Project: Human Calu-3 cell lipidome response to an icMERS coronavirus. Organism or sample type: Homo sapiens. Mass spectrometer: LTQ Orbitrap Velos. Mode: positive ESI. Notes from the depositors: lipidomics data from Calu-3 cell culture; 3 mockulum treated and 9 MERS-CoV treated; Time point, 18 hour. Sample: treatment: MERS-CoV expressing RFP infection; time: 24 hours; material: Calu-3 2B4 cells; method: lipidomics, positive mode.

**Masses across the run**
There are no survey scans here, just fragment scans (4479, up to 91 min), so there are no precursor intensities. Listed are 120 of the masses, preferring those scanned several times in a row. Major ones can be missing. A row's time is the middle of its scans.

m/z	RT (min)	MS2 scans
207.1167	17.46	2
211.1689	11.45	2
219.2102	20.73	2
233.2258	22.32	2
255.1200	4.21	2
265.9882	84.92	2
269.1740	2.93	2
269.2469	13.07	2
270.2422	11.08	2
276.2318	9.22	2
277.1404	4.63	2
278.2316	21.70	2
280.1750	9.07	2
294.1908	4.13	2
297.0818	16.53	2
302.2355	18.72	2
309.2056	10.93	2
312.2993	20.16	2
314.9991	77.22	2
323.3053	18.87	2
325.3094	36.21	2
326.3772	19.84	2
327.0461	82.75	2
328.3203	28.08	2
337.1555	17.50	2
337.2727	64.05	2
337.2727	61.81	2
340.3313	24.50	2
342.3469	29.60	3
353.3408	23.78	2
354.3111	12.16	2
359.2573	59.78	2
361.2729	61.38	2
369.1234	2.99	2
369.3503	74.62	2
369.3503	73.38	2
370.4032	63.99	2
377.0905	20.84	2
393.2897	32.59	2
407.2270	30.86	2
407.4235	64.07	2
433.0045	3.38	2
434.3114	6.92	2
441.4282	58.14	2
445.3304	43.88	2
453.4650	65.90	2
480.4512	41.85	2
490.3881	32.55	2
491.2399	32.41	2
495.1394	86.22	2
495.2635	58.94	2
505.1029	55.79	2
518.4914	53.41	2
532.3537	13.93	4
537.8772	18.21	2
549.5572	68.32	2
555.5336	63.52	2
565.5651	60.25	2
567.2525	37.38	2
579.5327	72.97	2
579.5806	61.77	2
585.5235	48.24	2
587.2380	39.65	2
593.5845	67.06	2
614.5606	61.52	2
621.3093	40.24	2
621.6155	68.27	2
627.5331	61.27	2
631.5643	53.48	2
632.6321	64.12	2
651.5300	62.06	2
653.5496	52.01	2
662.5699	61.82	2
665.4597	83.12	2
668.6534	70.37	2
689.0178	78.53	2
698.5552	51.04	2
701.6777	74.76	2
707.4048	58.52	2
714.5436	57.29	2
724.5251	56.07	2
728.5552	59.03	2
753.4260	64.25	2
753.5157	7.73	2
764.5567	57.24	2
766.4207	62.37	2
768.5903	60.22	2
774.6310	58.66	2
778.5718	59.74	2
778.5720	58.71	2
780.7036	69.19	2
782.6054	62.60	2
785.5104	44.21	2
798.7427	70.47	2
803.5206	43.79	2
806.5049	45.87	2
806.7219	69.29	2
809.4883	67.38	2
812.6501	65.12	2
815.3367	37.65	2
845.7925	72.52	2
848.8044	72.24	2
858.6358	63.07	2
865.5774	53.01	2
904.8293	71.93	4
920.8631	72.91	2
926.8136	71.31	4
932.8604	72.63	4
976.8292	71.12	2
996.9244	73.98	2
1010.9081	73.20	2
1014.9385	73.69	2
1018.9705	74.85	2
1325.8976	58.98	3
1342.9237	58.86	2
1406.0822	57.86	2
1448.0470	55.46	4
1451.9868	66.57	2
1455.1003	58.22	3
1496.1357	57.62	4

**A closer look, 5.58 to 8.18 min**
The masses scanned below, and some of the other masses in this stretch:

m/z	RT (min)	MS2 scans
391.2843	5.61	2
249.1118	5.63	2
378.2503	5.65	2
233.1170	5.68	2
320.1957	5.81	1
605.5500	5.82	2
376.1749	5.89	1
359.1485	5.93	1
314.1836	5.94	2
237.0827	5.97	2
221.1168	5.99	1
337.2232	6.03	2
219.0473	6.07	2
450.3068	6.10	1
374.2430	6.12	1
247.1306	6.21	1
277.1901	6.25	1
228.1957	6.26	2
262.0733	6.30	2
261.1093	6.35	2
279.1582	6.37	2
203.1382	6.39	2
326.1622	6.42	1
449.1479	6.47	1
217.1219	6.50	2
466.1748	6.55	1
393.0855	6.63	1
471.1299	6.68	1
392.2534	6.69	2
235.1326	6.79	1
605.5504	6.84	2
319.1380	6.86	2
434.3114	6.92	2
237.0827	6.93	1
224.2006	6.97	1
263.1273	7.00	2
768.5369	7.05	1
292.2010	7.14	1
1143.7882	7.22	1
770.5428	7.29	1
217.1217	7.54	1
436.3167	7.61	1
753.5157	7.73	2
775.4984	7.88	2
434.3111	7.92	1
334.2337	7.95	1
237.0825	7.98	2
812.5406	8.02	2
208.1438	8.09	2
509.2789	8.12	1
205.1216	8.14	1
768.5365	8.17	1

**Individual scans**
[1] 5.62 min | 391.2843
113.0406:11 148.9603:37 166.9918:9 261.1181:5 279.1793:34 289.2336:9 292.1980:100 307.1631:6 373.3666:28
Best ion formula, uncertain: C24H39O4+. This scan alone may not settle the call. Much of the strong signal is not assigned to this ion.

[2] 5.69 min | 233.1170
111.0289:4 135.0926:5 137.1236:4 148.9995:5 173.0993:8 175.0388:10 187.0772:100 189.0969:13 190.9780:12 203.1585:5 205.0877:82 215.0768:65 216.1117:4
Composition C14H17O3+; not identified further. This scan alone may not settle the call.

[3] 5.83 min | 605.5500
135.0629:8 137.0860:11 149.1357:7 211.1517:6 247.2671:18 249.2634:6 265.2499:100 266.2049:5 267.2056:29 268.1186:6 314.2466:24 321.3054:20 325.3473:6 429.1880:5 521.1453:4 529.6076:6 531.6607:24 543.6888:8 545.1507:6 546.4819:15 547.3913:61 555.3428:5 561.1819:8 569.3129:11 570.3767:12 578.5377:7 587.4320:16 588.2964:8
Best ion formula, uncertain: C39H73O4+. This scan alone may not settle the call.

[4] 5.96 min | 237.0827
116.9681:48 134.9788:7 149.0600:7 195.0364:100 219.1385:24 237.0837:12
Reads as inorganic or metal-containing ion. (p = 0.54)

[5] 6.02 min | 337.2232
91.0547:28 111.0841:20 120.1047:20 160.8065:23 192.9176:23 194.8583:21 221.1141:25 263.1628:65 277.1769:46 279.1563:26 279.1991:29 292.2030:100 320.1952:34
Precursor loses CH3NO to 292.2030. Fragments with one fitting formula: 91.0547 C7H7+.

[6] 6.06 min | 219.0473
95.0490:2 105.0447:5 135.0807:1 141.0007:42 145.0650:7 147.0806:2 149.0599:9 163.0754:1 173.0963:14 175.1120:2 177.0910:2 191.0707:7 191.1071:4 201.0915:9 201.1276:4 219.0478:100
[M+H]+ of C12H10O2S, probably Diphenylsulfone, O=S(=O)(c1ccccc1)c1ccccc1. (p = 0.89).
Annotated peaks: m/z 95.0490 C6H7O+; m/z 141.0007 C6H5O2S+; m/z 145.0650 C10H9O+; m/z 147.0806 C10H11O+; m/z 149.0599 C9H9O2+; m/z 219.0478 C12H11O2S+ precursor
Chance of each structure for C12H10O2S [M+H]+: Diphenylsulfone, O=S(=O)(c1ccccc1)c1ccccc1 0.89; none of these 0.11

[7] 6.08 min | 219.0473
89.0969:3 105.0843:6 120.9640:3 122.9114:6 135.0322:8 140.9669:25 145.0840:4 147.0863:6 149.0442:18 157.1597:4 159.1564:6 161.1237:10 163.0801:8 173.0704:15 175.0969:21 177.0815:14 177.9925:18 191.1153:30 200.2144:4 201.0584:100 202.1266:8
Composition C12H11O2S+; not identified further. This scan alone may not settle the call. Much of the strong signal is not assigned to this ion.

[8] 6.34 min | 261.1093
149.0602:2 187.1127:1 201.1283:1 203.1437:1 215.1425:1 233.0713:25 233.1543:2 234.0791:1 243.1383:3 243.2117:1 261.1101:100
Best ion formula, uncertain: C13H18NaO4+. This scan alone may not settle the call.

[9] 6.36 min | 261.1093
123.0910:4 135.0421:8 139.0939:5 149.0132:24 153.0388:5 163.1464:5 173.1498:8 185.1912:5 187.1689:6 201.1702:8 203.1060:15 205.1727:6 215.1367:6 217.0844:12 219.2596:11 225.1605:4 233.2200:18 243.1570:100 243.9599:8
Best ion formula, uncertain: C13H18NaO4+. This scan alone may not settle the call. Much of the strong signal is not assigned to this ion.

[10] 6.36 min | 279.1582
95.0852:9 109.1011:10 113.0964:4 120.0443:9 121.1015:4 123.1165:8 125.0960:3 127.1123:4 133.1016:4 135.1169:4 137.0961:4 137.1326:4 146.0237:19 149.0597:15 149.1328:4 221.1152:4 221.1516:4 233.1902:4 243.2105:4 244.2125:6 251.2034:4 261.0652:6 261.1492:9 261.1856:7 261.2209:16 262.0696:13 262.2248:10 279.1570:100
Best ion formula, uncertain: C16H23O4+.

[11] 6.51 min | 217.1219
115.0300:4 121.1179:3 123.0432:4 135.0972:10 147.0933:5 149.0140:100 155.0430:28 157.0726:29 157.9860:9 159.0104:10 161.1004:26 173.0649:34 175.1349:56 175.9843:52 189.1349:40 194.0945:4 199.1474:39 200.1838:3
Composition C14H17O2+; not identified further. This scan alone may not settle the call. Much of the strong signal is not assigned to this ion.

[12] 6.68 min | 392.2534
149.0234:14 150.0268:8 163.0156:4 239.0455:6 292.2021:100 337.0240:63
Best ion formula, uncertain: C21H34N3O4+. (p = 0.64).
Annotated peaks: m/z 149.0234 C8H5O3+; m/z 292.2021 C16H26N3O2+

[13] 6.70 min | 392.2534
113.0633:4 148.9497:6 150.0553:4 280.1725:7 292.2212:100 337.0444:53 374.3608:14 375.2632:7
Composition C21H34N3O4+; not identified further. This scan alone may not settle the call.

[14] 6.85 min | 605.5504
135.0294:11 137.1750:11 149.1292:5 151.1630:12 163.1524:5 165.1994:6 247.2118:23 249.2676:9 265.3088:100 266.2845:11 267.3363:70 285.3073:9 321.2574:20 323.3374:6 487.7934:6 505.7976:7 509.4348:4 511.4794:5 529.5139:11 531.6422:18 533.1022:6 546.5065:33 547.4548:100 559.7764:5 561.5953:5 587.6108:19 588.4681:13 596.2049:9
Composition C39H73O4+; not identified further. This scan alone may not settle the call.

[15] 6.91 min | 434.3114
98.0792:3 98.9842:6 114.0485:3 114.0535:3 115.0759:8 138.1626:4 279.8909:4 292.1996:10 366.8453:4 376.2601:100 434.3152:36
Likely formula C23H39N5O3 ([M+H]+, ion C23H40N5O3+). This scan alone may not settle the call. (p = 0.71).
Annotated peaks: m/z 115.0759 C6H11O2+; m/z 376.2601 C21H34N3O3+; m/z 434.3152 C23H40N5O3+ precursor

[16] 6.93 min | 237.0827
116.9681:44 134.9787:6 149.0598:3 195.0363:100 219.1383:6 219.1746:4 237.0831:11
Reads as inorganic or metal-containing ion. (p = 0.93)

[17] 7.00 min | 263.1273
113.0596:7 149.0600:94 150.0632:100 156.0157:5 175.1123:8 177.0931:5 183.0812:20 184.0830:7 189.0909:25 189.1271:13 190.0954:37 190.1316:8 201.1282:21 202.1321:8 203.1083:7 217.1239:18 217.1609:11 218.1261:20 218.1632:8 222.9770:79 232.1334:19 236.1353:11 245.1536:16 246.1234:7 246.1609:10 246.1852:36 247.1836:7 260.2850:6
Likely formula C15H18O4 ([M+H]+, ion C15H19O4+).

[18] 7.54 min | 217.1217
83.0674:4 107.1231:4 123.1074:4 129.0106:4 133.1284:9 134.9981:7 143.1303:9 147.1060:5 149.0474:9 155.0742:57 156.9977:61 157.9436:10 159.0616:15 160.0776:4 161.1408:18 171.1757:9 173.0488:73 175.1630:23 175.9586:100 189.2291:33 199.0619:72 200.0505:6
Best ion formula, uncertain: C14H17O2+. This scan alone may not settle the call. Much of the strong signal is not assigned to this ion.

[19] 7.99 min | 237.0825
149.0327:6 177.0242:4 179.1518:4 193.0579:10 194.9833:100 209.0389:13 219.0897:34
Reads as inorganic or metal-containing ion. This scan alone may not settle the call. (p = 0.70)

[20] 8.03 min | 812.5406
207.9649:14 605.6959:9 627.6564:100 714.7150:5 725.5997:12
Best ion formula, uncertain: C44H79NO10P+. This scan alone may not settle the call. Much of the strong signal is not assigned to this ion.

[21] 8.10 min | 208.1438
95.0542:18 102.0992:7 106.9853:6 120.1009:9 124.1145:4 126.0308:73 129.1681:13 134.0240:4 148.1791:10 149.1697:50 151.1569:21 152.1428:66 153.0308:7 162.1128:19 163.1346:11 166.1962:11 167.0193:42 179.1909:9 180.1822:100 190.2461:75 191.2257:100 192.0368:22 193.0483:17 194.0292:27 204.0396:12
Composition C11H18N3O+; not identified further. This scan alone may not settle the call. Much of the strong signal is not assigned to this ion.

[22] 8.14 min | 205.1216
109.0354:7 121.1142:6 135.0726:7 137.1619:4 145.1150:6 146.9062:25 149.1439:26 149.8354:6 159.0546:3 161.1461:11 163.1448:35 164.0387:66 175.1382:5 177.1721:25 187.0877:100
Composition C13H17O2+; not identified further. This scan alone may not settle the call. Much of the strong signal is not assigned to this ion.

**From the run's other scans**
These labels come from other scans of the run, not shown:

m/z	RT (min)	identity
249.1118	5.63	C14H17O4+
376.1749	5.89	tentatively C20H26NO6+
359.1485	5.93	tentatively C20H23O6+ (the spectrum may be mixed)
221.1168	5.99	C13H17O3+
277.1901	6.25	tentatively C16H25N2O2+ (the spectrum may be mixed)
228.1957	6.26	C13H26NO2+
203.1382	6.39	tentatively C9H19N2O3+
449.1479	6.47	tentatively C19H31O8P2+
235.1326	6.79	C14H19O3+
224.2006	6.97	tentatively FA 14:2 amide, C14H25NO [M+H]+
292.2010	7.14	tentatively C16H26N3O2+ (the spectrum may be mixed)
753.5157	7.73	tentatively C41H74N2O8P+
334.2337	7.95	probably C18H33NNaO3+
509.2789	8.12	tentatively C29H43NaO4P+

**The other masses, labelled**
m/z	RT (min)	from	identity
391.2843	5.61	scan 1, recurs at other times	tentatively C24H39O4+ (the spectrum may be mixed) (perhaps background, or a peak's tail)
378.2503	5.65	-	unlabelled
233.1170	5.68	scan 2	probably C14H17O3+
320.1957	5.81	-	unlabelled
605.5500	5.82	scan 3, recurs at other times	tentatively C39H73O4+ (perhaps background, or a peak's tail)
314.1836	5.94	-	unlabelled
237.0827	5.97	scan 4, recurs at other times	probably an inorganic or metal-containing ion (perhaps background, or a peak's tail)
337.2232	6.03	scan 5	unlabelled
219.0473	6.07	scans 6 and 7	likely Diphenylsulfone, C12H10O2S [M+H]+, usually a lab contaminant
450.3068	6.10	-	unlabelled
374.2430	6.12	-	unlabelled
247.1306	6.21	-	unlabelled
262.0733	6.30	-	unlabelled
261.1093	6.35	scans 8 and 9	tentatively C13H18NaO4+
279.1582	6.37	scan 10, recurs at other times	tentatively C16H23O4+ (perhaps background, or a peak's tail)
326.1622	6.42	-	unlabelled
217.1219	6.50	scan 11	probably C14H17O2+ (the spectrum may be mixed)
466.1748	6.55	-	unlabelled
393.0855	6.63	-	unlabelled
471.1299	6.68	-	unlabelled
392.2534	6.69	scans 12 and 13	tentatively C21H34N3O4+
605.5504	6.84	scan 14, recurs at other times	probably C39H73O4+ (perhaps background, or a peak's tail)
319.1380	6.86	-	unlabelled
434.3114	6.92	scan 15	probably C23H39N5O3 [M+H]+
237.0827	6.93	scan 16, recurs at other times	probably an inorganic or metal-containing ion (perhaps background, or a peak's tail)
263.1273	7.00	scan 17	probably C15H18O4 [M+H]+
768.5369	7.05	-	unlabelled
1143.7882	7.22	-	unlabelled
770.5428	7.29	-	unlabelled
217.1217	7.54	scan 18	tentatively C14H17O2+ (the spectrum may be mixed)
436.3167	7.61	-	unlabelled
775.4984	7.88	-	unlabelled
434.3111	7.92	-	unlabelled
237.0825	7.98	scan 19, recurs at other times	probably an inorganic or metal-containing ion (perhaps background, or a peak's tail)
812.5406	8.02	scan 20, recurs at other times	tentatively C44H79NO10P+ (the spectrum may be mixed) (perhaps background, or a peak's tail)
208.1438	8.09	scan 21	probably C11H18N3O+ (the spectrum may be mixed)
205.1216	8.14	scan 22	probably C13H17O2+ (the spectrum may be mixed)
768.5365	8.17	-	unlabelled